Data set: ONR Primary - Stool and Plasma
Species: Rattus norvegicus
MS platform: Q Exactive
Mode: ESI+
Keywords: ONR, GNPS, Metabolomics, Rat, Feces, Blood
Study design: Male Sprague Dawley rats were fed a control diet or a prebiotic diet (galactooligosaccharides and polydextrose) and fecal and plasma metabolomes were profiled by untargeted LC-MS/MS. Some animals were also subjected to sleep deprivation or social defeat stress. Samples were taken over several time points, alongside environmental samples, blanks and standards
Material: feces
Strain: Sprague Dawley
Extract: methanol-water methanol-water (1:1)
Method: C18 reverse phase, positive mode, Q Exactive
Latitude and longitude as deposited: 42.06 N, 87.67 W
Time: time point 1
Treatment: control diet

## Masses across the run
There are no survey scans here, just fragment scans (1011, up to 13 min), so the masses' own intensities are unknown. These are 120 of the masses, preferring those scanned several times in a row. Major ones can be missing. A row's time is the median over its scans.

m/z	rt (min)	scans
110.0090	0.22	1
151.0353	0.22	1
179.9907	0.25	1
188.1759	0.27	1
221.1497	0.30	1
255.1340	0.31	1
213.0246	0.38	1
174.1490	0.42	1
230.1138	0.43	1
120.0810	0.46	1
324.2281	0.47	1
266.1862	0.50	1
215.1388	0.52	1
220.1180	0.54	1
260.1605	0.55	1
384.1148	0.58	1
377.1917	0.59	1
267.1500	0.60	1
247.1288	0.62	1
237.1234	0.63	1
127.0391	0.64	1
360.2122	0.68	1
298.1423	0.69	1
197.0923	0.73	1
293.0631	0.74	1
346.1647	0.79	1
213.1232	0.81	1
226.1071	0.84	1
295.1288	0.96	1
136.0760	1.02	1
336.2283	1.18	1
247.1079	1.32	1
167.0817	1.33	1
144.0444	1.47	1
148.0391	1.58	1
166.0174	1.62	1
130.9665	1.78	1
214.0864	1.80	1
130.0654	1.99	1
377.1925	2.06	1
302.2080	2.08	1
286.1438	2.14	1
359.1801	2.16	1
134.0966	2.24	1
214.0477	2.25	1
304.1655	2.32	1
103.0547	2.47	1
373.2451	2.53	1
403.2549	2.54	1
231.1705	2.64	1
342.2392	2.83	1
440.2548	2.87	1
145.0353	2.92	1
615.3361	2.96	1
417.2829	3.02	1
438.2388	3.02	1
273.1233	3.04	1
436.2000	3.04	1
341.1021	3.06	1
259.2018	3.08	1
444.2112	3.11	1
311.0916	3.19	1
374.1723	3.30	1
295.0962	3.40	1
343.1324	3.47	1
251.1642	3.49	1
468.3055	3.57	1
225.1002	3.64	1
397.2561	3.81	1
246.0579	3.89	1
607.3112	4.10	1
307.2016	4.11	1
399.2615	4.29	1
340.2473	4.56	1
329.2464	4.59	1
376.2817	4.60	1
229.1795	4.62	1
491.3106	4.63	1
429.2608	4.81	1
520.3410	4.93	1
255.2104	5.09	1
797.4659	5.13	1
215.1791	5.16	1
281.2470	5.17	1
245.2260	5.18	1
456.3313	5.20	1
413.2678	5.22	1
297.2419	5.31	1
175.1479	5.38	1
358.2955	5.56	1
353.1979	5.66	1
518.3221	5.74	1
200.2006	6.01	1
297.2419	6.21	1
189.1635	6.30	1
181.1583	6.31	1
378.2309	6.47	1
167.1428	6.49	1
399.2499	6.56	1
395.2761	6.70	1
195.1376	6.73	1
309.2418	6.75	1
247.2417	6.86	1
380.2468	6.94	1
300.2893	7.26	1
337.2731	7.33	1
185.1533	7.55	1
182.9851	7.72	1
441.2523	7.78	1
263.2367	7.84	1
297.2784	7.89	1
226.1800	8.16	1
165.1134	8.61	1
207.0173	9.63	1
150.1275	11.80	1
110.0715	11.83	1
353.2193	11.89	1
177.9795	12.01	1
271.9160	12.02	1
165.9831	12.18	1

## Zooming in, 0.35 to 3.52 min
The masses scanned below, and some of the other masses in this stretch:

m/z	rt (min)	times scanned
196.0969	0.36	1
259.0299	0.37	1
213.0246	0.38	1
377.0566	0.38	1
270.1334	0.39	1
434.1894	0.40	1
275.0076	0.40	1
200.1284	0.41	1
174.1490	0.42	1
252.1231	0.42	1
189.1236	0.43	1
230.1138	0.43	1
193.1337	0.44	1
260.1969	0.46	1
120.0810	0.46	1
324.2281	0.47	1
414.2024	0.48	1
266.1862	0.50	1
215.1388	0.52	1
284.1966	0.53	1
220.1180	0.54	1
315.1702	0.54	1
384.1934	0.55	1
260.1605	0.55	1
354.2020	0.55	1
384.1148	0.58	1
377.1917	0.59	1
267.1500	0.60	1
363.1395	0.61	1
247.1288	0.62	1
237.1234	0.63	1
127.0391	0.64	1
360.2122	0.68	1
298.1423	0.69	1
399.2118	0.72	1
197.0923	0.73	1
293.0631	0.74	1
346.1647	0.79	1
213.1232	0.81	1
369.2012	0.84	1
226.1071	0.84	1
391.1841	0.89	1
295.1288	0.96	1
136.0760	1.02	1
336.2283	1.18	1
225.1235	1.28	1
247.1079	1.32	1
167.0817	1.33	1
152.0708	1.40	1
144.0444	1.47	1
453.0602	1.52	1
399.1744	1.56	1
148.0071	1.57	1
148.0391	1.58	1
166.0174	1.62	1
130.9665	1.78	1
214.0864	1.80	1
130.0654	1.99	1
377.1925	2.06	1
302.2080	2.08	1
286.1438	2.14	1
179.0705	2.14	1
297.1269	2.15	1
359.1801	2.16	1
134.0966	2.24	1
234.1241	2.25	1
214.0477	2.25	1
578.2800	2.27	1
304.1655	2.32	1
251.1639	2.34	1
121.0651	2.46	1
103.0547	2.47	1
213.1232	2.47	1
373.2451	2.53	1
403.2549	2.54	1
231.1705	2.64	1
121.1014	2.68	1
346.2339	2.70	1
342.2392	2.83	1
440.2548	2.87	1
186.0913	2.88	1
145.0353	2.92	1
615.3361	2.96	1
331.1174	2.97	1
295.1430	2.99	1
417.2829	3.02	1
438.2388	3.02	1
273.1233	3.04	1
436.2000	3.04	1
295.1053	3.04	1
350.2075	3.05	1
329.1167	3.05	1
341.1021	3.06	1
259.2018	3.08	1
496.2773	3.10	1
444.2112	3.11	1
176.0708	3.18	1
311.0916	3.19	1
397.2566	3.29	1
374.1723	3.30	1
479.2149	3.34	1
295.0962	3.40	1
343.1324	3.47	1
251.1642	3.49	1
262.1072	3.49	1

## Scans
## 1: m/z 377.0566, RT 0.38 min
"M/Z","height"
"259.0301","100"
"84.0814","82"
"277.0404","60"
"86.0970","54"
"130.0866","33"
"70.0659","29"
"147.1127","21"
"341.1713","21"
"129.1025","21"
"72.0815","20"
Fragments with one fitting formula: 147.1127 C6H15N2O2+, 130.0866 C6H12NO2+, 129.1025 C6H13N2O+, 86.0970 C5H12N+, 84.0814 C5H10N+, 72.0815 C4H10N+, 70.0659 C4H8N+. Possible markers: 86.0970 (leucine or isoleucine immonium), 84.0814 (lysine or pipecolate immonium), 70.0659 (proline immonium).

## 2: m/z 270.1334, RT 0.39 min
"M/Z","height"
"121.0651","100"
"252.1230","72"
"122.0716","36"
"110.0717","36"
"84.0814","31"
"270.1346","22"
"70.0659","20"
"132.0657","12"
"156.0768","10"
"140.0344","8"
Best ion formula, uncertain: C13H20NO5+. This ion alone may not settle the call. Estimated probability 0.86.
Peak formulas, by exact mass: 70.0659: C4H8N+; 84.0814: C5H10N+; 121.0651: C8H9O+; 132.0657: C5H10NO3+; 140.0344: C6H6NO3+; 252.1230: C13H18NO4+ (loss of H2O); 270.1346: C13H20NO5+ precursor

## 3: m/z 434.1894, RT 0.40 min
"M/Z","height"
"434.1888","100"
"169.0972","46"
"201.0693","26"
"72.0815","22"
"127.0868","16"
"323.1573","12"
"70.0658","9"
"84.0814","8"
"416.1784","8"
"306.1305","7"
C17H32N5O4S2+; most likely C17H31N5O4S2 as [M+H]+. No structure assigned. Estimated probability 0.87. Class: Carboxylic acids and derivatives.
Peak formulas, by exact mass: 70.0658: C4H8N+; 72.0815: C4H10N+; 84.0814: C5H10N+; 127.0868: C6H11N2O+; 169.0972: C8H13N2O2+; 306.1305: C12H24N3O2S2+; 323.1573: C12H27N4O2S2+; 416.1784: C17H30N5O3S2+ (loss of H2O); 434.1888: C17H32N5O4S2+ precursor

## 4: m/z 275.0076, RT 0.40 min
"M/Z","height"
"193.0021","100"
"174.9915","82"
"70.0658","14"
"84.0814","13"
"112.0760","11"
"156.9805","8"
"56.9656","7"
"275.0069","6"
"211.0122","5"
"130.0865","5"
Likely metal adduct ion. A better scan would help confirm this. Estimated probability 0.87.

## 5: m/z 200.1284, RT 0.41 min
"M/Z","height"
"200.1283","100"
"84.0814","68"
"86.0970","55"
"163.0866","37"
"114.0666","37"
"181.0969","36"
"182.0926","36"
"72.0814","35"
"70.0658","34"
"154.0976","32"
The ion is C10H18NO3+. A better scan would help confirm this. Estimated probability 0.96.
Peak formulas, by exact mass: 70.0658: C4H8N+; 72.0814: C4H10N+; 84.0814: C5H10N+; 86.0970: C5H12N+; 200.1283: C10H18NO3+ precursor

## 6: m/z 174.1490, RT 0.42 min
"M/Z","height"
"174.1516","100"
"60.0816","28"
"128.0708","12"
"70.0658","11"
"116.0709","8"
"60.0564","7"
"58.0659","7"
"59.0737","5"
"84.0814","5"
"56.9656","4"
Fragments with one fitting formula: 116.0709 C5H10NO2+, 84.0814 C5H10N+, 70.0658 C4H8N+, 60.0816 C3H10N+, 58.0659 C3H8N+. Possible markers: 84.0814 (lysine or pipecolate immonium), 70.0658 (proline immonium).

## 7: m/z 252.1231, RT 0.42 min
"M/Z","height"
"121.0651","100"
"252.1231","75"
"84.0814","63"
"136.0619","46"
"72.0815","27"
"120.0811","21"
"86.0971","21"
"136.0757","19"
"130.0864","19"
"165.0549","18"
C13H18NO4+; most likely C13H17NO4 as [M+H]+. No structure assigned. Estimated probability 0.89.
Peak formulas, by exact mass: 72.0815: C4H10N+; 84.0814: C5H10N+; 86.0971: C5H12N+; 120.0811: C8H10N+; 121.0651: C8H9O+; 130.0864: C6H12NO2+; 136.0757: C8H10NO+; 165.0549: C9H9O3+ (loss of C4H9NO); 252.1231: C13H18NO4+ precursor

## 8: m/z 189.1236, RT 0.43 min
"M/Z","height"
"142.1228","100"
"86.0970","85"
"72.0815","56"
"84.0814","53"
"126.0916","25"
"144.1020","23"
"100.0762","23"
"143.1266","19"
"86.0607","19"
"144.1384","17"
C8H17N2O3+; most likely C8H16N2O3 as [M+H]+. No structure assigned. Estimated probability 0.82.
Peak formulas, by exact mass: 72.0815: C4H10N+; 84.0814: C5H10N+; 86.0607: C4H8NO+; 86.0970: C5H12N+; 100.0762: C5H10NO+ (loss of C3H7NO2); 126.0916: C7H12NO+ (loss of CH5NO2); 144.1020: C7H14NO2+ (loss of CH3NO)
Structure candidates for C8H16N2O3 [M+H]+, most likely first: 0.06 N-alpha-acetyllysine, CC(=O)NC(CCCCN)C(=O)O; 0.06 2-(5-aminopentanoylamino)propanoic acid, CC(NC(=O)CCCCN)C(=O)O; 0.05 Ala-Val, CC(N)C(=O)NC(C(=O)O)C(C)C; 0.03 2-(3-aminopropanoylamino)-3-methylbutanoic acid, CC(C)C(NC(=O)CCN)C(=O)O; 0.80 other

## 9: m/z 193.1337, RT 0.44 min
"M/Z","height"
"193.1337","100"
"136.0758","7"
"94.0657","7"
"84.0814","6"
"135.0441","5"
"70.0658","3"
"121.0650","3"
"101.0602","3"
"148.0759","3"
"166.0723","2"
Neutral losses: C2H7N to 148.0759. Candidate ion formulas, none certain: C11H17N2O+ 0.88. Top candidate: [M+H]+ of C11H16N2O. Under C11H17N2O+: fragments: 148.0759 C9H10NO+, 136.0758 C8H10NO+, 121.0650 C8H9O+, 94.0657 C6H8N+, 84.0814 C5H10N+, 70.0658 C4H8N+.

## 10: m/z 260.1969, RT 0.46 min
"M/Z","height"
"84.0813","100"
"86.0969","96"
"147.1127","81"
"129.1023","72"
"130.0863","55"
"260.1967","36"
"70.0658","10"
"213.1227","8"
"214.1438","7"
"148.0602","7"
C12H26N3O3+; most likely C12H25N3O3 as [M+H]+. No structure assigned. Estimated probability 0.97. Class: Carboxylic acids and derivatives.
Peak formulas, by exact mass: 70.0658: C4H8N+; 84.0813: C5H10N+; 86.0969: C5H12N+; 129.1023: C6H13N2O+; 130.0863: C6H12NO2+; 147.1127: C6H15N2O2+; 214.1438: C11H20NO3+ (loss of CH6N2); 260.1967: C12H26N3O3+ precursor
Structure candidates for C12H25N3O3 [M+H]+, most likely first: 0.20 isoleucyl-lysine, CCC(C)C(N)C(=O)NC(CCCCN)C(=O)O; 0.12 leucyllysine, CC(C)CC(N)C(=O)NC(CCCCN)C(=O)O; 0.68 other

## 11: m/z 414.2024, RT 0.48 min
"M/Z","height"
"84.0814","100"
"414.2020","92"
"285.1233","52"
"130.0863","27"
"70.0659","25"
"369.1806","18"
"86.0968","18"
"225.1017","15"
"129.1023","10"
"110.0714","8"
Fragments with one fitting formula: 110.0714 C5H8N3+, 86.0968 C5H12N+, 84.0814 C5H10N+, 70.0659 C4H8N+. Possible markers: 86.0968 (leucine or isoleucine immonium), 84.0814 (lysine or pipecolate immonium), 70.0659 (proline immonium). Candidate ion formulas, none certain: C22H28N3O5+ 0.42.

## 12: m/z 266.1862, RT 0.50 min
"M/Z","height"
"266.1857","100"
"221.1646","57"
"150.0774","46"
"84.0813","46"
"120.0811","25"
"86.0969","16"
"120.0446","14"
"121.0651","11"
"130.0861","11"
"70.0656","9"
Neutral losses: CH3NO to 221.1646. Fragments with one fitting formula: 121.0651 C8H9O+, 120.0811 C8H10N+, 86.0969 C5H12N+, 84.0813 C5H10N+, 70.0656 C4H8N+. Possible markers: 120.0811 (phenylalanine immonium), 86.0969 (leucine or isoleucine immonium), 84.0813 (lysine or pipecolate immonium).

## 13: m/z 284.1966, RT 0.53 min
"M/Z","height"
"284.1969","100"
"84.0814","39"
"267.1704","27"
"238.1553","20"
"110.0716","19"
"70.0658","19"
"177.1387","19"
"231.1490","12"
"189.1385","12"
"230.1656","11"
Best ion formula, uncertain: C14H26N3O3+. A better scan would help confirm this. Estimated probability 0.75.
Peak formulas, by exact mass: 70.0658: C4H8N+; 84.0814: C5H10N+; 110.0716: C5H8N3+; 177.1387: C11H17N2+; 189.1385: C12H17N2+; 230.1656: C14H20N3+ (loss of 3 H2O); 231.1490: C14H19N2O+ (loss of 2 H2O + NH3); 238.1553: C12H20N3O2+ (loss of C2H6O); 267.1704: C14H23N2O3+ (loss of NH3); 284.1969: C14H26N3O3+ precursor

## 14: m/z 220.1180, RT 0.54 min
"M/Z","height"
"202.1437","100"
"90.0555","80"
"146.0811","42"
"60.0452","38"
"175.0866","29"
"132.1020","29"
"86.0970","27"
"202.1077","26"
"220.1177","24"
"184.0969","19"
The ion is C9H18NO5+. Estimated probability 1.00. Class: Organooxygen compounds.
Peak formulas, by exact mass: 60.0452: C2H6NO+; 86.0970: C5H12N+; 90.0555: C3H8NO2+; 132.1020: C6H14NO2+ (loss of C3H4O3); 146.0811: C6H12NO3+ (loss of C3H6O2); 184.0969: C9H14NO3+ (loss of 2 H2O); 202.1077: C9H16NO4+ (loss of H2O); 220.1177: C9H18NO5+ precursor

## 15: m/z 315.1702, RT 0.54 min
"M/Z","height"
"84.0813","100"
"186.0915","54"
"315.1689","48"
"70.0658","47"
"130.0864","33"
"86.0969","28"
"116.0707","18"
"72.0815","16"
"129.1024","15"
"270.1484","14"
Best ion formula, uncertain: C18H23N2O3+. This spectrum alone may not be enough to confirm it. Estimated probability 0.60.
Peak formulas, by exact mass: 70.0658: C4H8N+; 72.0815: C4H10N+; 84.0813: C5H10N+; 86.0969: C5H12N+; 116.0707: C5H10NO2+; 129.1024: C6H13N2O+; 130.0864: C6H12NO2+; 186.0915: C12H12NO+; 270.1484: C17H20NO2+ (loss of CH3NO); 315.1689: C18H23N2O3+ precursor

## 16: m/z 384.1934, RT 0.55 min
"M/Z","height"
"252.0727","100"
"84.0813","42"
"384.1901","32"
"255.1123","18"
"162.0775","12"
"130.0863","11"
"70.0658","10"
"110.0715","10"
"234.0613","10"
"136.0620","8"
Fragments with one fitting formula: 136.0620 C5H6N5+, 130.0863 C6H12NO2+, 110.0715 C5H8N3+, 84.0813 C5H10N+, 70.0658 C4H8N+. Possible markers: 84.0813 (lysine or pipecolate immonium).

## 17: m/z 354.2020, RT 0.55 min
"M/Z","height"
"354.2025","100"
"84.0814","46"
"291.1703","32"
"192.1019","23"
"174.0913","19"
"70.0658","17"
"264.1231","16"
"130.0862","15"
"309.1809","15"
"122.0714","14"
Best ion formula, uncertain: C17H28N3O5+. This spectrum alone may not be enough to confirm it. Estimated probability 0.57.
Peak formulas, by exact mass: 70.0658: C4H8N+; 84.0814: C5H10N+; 122.0714: C6H8N3+; 130.0862: C6H12NO2+; 174.0913: C11H12NO+; 192.1019: C11H14NO2+; 264.1231: C14H18NO4+ (loss of C3H10N2O); 291.1703: C16H23N2O3+ (loss of CH5NO2); 309.1809: C16H25N2O4+ (loss of CH3NO); 354.2025: C17H28N3O5+ precursor

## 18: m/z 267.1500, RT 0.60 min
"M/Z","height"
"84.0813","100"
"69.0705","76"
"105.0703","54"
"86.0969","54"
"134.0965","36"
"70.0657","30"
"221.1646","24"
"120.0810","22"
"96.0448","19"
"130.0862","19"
Fragments with one fitting formula: 134.0965 C9H12N+, 120.0810 C8H10N+, 105.0703 C8H9+, 96.0448 C5H6NO+, 86.0969 C5H12N+, 84.0813 C5H10N+, 70.0657 C4H8N+, 69.0705 C5H9+. Possible markers: 120.0810 (phenylalanine immonium), 86.0969 (leucine or isoleucine immonium), 84.0813 (lysine or pipecolate immonium). Candidate ion formulas, none certain: C17H19N2O+ 0.08.

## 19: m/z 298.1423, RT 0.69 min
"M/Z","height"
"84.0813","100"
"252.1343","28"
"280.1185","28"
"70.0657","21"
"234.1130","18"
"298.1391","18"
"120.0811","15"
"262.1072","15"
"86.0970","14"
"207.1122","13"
Fragments with one fitting formula: 120.0811 C8H10N+, 86.0970 C5H12N+, 84.0813 C5H10N+, 70.0657 C4H8N+. Possible markers: 120.0811 (phenylalanine immonium), 84.0813 (lysine or pipecolate immonium), 70.0657 (proline immonium). Candidate ion formulas, none certain: C18H20NO3+ 0.45.

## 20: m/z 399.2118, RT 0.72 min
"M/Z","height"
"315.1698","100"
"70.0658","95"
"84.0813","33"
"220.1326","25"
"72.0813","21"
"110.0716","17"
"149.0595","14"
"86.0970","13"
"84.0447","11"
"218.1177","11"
Best ion formula, uncertain: C19H31N2O7+. Estimated probability 0.54.
Peak formulas, by exact mass: 70.0658: C4H8N+; 72.0813: C4H10N+; 84.0447: C4H6NO+; 84.0813: C5H10N+; 86.0970: C5H12N+; 149.0595: C9H9O2+; 218.1177: C13H16NO2+; 220.1326: C13H18NO2+; 315.1698: C18H23N2O3+

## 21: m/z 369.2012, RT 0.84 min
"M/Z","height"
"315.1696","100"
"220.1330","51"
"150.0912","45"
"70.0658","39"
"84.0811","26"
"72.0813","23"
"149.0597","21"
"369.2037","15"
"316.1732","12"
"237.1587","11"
Neutral losses: 3 H2O to 315.1696, C5H8O4 to 237.1587. Candidate ion formulas, none certain: C18H29N2O6+ 0.69. Top candidate: [M+H]+ of C18H28N2O6. Under C18H29N2O6+: assigned ions: 315.1696 C18H23N2O3+, 220.1330 C13H18NO2+, 150.0912 C9H12NO+, 149.0597 C9H9O2+, 84.0811 C5H10N+, 72.0813 C4H10N+, 70.0658 C4H8N+.

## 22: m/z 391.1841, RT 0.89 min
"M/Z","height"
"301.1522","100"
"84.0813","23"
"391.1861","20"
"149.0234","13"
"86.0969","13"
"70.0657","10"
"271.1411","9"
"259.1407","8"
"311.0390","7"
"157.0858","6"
Fragments with one fitting formula: 86.0969 C5H12N+, 84.0813 C5H10N+, 70.0657 C4H8N+. Possible markers: 84.0813 (lysine or pipecolate immonium).

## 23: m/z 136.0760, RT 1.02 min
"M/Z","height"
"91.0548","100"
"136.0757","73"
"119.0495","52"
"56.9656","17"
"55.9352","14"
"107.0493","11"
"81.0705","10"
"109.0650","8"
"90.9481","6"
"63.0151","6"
The ion is C8H10NO+. A better scan would help confirm this. Estimated probability 0.97.
Peak formulas, by exact mass: 81.0705: C6H9+ (loss of C2HNO); 91.0548: C7H7+ (loss of CH3NO); 107.0493: C7H7O+ (loss of CH3N); 109.0650: C7H9O+ (loss of HCN); 119.0495: C8H7O+ (loss of NH3); 136.0757: C8H10NO+ precursor

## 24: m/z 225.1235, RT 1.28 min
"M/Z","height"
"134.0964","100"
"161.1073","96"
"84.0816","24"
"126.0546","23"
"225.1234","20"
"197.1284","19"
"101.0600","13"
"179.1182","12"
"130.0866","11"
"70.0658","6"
[M+H]+ of C11H16N2O3; best candidate, uncertain: 2-amino-6-(2-formylpyrrol-1-yl)hexanoic acid, NC(CCCCn1cccc1C=O)C(=O)O. Estimated probability 0.52. Class: Carboxylic acids and derivatives.
Peak formulas, by exact mass: 70.0658: C4H8N+; 84.0816: C5H10N+; 101.0600: C5H9O2+; 126.0546: C6H8NO2+ (loss of C5H9NO); 130.0866: C6H12NO2+ (loss of C5H5NO); 134.0964: C9H12N+ (loss of C2H5NO3); 161.1073: C10H13N2+ (loss of CH2O2 + H2O); 179.1182: C10H15N2O+ (loss of CH2O2); 197.1284: C10H17N2O2+ (loss of CO); 225.1234: C11H17N2O3+ precursor
Structure candidates for C11H16N2O3 [M+H]+, most likely first: 0.52 2-amino-6-(2-formylpyrrol-1-yl)hexanoic acid, NC(CCCCn1cccc1C=O)C(=O)O; 0.48 other

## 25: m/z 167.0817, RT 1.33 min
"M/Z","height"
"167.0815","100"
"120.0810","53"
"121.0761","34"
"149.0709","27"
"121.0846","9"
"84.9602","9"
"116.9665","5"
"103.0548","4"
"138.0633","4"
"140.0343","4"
Best ion formula, uncertain: C8H11N2O2+. This spectrum alone may not be enough to confirm it.

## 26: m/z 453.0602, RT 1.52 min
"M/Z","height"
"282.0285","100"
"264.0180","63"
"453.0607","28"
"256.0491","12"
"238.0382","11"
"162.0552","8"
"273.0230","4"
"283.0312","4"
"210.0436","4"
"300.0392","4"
Candidate ion formulas, none certain: C18H17N2O10S+ 0.39.

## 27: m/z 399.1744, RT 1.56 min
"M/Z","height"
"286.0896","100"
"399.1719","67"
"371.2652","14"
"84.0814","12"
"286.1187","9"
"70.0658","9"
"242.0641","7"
Fragments with one fitting formula: 84.0814 C5H10N+, 70.0658 C4H8N+.

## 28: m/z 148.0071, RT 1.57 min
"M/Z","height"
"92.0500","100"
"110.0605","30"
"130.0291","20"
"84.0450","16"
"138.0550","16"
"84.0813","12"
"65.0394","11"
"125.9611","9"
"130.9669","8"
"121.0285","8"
Fragments with one fitting formula: 84.0450 C4H6NO+. Possible markers: 84.0450 (glutamate or glutamine fragment).

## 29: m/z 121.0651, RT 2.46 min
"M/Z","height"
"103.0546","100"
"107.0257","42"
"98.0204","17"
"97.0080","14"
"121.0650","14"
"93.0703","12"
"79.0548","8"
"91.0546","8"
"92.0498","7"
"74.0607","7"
Best ion formula, uncertain: C8H9O+. May be an in-source fragment. Estimated probability 0.84.
Peak formulas, by exact mass: 79.0548: C6H7+ (loss of C2H2O); 91.0546: C7H7+ (loss of CH2O); 93.0703: C7H9+ (loss of CO); 103.0546: C8H7+ (loss of H2O); 121.0650: C8H9O+ precursor

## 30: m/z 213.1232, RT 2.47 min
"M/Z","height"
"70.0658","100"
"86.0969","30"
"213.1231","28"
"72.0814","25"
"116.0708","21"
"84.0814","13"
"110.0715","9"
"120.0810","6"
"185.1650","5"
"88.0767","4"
[M+H]+ of C10H16N2O3; a weak lead is Pro-Pro, O=C(O)C1CCCN1C(=O)C1CCCN1 or something close to it. Estimated probability 0.52. Class: Carboxylic acids and derivatives.
Peak formulas, by exact mass: 70.0658: C4H8N+; 72.0814: C4H10N+; 84.0814: C5H10N+; 86.0969: C5H12N+; 88.0767: C4H10NO+; 116.0708: C5H10NO2+ (loss of C5H7NO); 120.0810: C8H10N+ (loss of C2H7NO3); 213.1231: C10H17N2O3+ precursor

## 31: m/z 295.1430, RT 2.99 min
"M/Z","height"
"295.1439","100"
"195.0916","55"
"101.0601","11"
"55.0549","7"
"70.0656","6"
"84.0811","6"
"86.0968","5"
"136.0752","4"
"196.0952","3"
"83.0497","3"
[M+H]+ of C18H18N2O2; best candidate, uncertain: 5-(2-phenylbenzimidazol-1-yl)pentanoic acid, O=C(O)CCCCn1c(-c2ccccc2)nc2ccccc21. Estimated probability 0.59.
Peak formulas, by exact mass: 55.0549: C4H7+; 70.0656: C4H8N+; 83.0497: C5H7O+; 84.0811: C5H10N+; 86.0968: C5H12N+; 101.0601: C5H9O2+; 136.0752: C8H10NO+; 195.0916: C13H11N2+; 295.1439: C18H19N2O2+ precursor
Structure candidates for C18H18N2O2 [M+H]+, most likely first: 0.59 5-(2-phenylbenzimidazol-1-yl)pentanoic acid, O=C(O)CCCCn1c(-c2ccccc2)nc2ccccc21; 0.03 5-(acridin-9-ylamino)pentanoic acid, O=C(O)CCCCNc1c2ccccc2nc2ccccc12; 0.38 other

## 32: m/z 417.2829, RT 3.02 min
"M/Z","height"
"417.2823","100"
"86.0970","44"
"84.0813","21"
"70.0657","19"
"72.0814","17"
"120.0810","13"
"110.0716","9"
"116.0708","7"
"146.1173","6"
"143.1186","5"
Fragments with one fitting formula: 143.1186 C7H15N2O+, 120.0810 C8H10N+, 116.0708 C5H10NO2+, 110.0716 C5H8N3+, 86.0970 C5H12N+, 84.0813 C5H10N+, 72.0814 C4H10N+, 70.0657 C4H8N+. Possible markers: 120.0810 (phenylalanine immonium), 110.0716 (histidine immonium), 86.0970 (leucine or isoleucine immonium).

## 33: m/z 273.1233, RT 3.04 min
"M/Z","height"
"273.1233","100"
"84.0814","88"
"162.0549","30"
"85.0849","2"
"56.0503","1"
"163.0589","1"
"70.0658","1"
Best ion formula, uncertain: C15H17N2O3+. Estimated probability 0.64.
Peak formulas, by exact mass: 84.0814: C5H10N+; 162.0549: C9H8NO2+; 273.1233: C15H17N2O3+ precursor

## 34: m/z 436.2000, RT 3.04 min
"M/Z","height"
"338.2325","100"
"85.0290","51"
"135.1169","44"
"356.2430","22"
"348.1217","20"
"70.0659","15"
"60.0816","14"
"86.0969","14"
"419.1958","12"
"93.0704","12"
Best ion formula, uncertain: C19H34NO8S+. Estimated probability 0.67.
Peak formulas, by exact mass: 60.0816: C3H10N+; 70.0659: C4H8N+; 85.0290: C4H5O2+; 86.0969: C5H12N+; 93.0704: C7H9+; 135.1169: C10H15+; 338.2325: C19H32NO4+ (loss of H2O4S); 356.2430: C19H34NO5+ (loss of SO3)
Structure candidates for C19H33NO8S [M+H]+, most likely first: 0.13 CCC=CCC1C(CC(=O)OC(CC(=O)[O-])C[N+](C)(C)C)CCC1OS(=O)(=O)O (in silico); 0.87 other

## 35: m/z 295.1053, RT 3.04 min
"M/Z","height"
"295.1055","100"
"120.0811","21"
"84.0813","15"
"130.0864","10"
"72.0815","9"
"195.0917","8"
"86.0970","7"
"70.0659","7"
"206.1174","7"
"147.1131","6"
C15H16N2NaO3+; most likely C15H16N2O3 as [M+Na]+. No structure assigned. This ion alone may not settle the call. Estimated probability 0.81.
Peak formulas, by exact mass: 70.0659: C4H8N+; 72.0815: C4H10N+; 84.0813: C5H10N+; 86.0970: C5H12N+; 120.0811: C8H10N+; 130.0864: C6H12NO2+; 195.0917: C13H11N2+; 295.1055: C15H16N2NaO3+ precursor

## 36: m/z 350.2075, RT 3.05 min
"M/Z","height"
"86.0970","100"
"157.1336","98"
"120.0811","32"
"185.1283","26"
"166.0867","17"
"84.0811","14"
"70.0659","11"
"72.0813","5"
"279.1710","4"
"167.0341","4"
C18H28N3O4+; most likely C18H27N3O4 as [M+H]+. No structure assigned. Estimated probability 0.97. Class: Polypeptides.
Peak formulas, by exact mass: 70.0659: C4H8N+; 72.0813: C4H10N+; 84.0811: C5H10N+; 86.0970: C5H12N+; 120.0811: C8H10N+; 157.1336: C8H17N2O+; 166.0867: C9H12NO2+; 167.0341: C8H7O4+; 185.1283: C9H17N2O2+; 279.1710: C15H23N2O3+ (loss of C3H5NO)
Structure candidates for C18H27N3O4 [M+H]+, most likely first: 0.08 Ala-Ile-Phe, CCC(C)C(NC(=O)C(C)N)C(=O)NC(Cc1ccccc1)C(=O)O; 0.05 Leu-Ala-Phe, CC(C)CC(N)C(=O)NC(C)C(=O)NC(Cc1ccccc1)C(=O)O; 0.87 other

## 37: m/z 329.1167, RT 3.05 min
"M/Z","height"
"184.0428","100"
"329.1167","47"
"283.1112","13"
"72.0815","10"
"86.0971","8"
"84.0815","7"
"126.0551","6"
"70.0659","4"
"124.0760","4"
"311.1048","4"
Best ion formula, uncertain: C14H21N2O5S+. Estimated probability 0.62.
Peak formulas, by exact mass: 70.0659: C4H8N+; 72.0815: C4H10N+; 84.0815: C5H10N+; 86.0971: C5H12N+; 124.0760: C7H10NO+; 126.0551: C6H8NO2+; 184.0428: C8H10NO2S+; 283.1112: C13H19N2O3S+ (loss of CH2O2); 329.1167: C14H21N2O5S+ precursor

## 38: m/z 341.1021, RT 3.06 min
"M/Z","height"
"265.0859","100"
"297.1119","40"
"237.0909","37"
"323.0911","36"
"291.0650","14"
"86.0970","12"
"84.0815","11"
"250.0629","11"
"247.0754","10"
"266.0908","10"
Fragments with one fitting formula: 86.0970 C5H12N+, 84.0815 C5H10N+.

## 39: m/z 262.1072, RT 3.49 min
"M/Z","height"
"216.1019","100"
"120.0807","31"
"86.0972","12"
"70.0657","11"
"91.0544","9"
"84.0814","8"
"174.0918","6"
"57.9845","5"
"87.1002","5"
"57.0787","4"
C14H16NO4+; most likely C14H15NO4 as [M+H]+. No structure assigned. A better scan would help confirm this. Estimated probability 0.89.
Peak formulas, by exact mass: 70.0657: C4H8N+; 84.0814: C5H10N+; 91.0544: C7H7+; 120.0807: C8H10N+; 174.0918: C11H12NO+ (loss of C3H4O3); 216.1019: C13H14NO2+ (loss of CH2O2)

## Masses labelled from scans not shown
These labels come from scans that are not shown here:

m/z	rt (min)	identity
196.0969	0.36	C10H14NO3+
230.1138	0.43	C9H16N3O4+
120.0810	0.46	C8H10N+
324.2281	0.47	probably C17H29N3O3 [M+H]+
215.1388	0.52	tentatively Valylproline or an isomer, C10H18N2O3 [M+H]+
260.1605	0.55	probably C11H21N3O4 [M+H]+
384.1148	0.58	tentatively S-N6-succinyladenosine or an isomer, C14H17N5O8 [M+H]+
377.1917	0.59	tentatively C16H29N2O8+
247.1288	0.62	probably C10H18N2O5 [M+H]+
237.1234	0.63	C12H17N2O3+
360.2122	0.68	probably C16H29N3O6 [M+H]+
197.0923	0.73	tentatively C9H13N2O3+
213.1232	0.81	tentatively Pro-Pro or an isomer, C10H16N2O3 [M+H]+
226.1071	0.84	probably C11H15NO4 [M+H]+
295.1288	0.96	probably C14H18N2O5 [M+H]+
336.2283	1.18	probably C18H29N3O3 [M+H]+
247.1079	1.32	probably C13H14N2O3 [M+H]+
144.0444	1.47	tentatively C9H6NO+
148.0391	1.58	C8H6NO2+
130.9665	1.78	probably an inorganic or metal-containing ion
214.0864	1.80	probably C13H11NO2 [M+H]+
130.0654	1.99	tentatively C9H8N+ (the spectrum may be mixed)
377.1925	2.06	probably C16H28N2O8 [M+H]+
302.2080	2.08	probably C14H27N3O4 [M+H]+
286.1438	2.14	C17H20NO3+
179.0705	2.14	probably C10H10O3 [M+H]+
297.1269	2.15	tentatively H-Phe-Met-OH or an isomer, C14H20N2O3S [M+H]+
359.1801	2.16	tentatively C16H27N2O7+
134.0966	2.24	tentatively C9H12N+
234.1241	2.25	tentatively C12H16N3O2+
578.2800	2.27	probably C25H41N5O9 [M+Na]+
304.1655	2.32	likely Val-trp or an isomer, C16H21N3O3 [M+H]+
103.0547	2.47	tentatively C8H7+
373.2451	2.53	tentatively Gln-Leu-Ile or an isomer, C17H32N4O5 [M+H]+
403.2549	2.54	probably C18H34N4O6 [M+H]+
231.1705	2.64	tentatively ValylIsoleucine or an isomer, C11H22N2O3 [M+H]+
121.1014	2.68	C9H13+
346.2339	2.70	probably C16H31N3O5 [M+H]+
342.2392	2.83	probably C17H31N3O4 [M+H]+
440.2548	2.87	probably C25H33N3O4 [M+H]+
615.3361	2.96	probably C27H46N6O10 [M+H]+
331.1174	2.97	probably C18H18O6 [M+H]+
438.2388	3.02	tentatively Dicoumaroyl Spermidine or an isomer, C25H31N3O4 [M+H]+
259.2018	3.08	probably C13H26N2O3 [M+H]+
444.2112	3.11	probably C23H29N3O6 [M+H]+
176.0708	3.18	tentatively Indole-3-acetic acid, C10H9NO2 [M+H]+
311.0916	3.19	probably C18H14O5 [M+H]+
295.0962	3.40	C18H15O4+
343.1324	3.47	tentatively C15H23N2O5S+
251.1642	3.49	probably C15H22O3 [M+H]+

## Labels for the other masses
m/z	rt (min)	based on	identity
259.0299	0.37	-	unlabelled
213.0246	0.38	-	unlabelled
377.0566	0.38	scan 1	unlabelled
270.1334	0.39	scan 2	tentatively C13H20NO5+
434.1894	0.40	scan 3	probably C17H31N5O4S2 [M+H]+
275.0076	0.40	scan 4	probably a metal adduct ion
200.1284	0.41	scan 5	probably C10H18NO3+
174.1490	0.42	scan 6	unlabelled
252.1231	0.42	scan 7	probably C13H17NO4 [M+H]+
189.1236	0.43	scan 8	probably C8H16N2O3 [M+H]+
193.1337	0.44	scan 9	unlabelled
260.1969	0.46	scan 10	probably C12H25N3O3 [M+H]+
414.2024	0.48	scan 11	unlabelled
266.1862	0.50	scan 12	unlabelled
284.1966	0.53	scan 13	tentatively C14H26N3O3+
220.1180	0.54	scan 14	C9H18NO5+
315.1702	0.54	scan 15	tentatively C18H23N2O3+
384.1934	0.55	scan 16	unlabelled
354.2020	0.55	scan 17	tentatively C17H28N3O5+
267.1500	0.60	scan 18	unlabelled
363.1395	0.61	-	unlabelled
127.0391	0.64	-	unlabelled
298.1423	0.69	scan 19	unlabelled
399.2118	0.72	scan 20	tentatively C19H31N2O7+
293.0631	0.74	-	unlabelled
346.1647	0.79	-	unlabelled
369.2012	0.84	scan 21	unlabelled
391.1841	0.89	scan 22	unlabelled
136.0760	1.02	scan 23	probably C8H10NO+
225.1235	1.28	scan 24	tentatively 2-amino-6-(2-formylpyrrol-1-yl)hexanoic acid, C11H16N2O3 [M+H]+
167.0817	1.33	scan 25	tentatively C8H11N2O2+
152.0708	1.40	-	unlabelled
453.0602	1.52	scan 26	unlabelled
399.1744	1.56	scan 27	unlabelled
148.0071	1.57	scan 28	unlabelled
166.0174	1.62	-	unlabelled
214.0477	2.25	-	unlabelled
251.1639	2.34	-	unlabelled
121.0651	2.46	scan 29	tentatively C8H9O+
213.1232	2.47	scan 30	tentatively Pro-Pro or an isomer, C10H16N2O3 [M+H]+
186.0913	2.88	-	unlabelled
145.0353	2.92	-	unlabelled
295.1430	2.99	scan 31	tentatively 5-(2-phenylbenzimidazol-1-yl)pentanoic acid, C18H18N2O2 [M+H]+
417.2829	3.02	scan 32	unlabelled
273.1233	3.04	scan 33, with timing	probably [M+H]+ of the molecule that gives 295.1053 (C15H16N2O3)
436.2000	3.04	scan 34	tentatively C19H34NO8S+
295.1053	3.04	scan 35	probably C15H16N2O3 [M+Na]+
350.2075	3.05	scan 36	probably C18H27N3O4 [M+H]+
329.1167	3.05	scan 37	tentatively C14H21N2O5S+
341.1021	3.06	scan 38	unlabelled
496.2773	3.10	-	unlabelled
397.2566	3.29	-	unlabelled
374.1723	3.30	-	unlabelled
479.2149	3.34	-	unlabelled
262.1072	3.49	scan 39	probably C14H15NO4 [M+H]+

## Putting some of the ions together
- At 3.04 min, 2 masses probably come from one molecule, C15H16N2O3: 295.1053 [M+Na]+ and 273.1233 [M+H]+.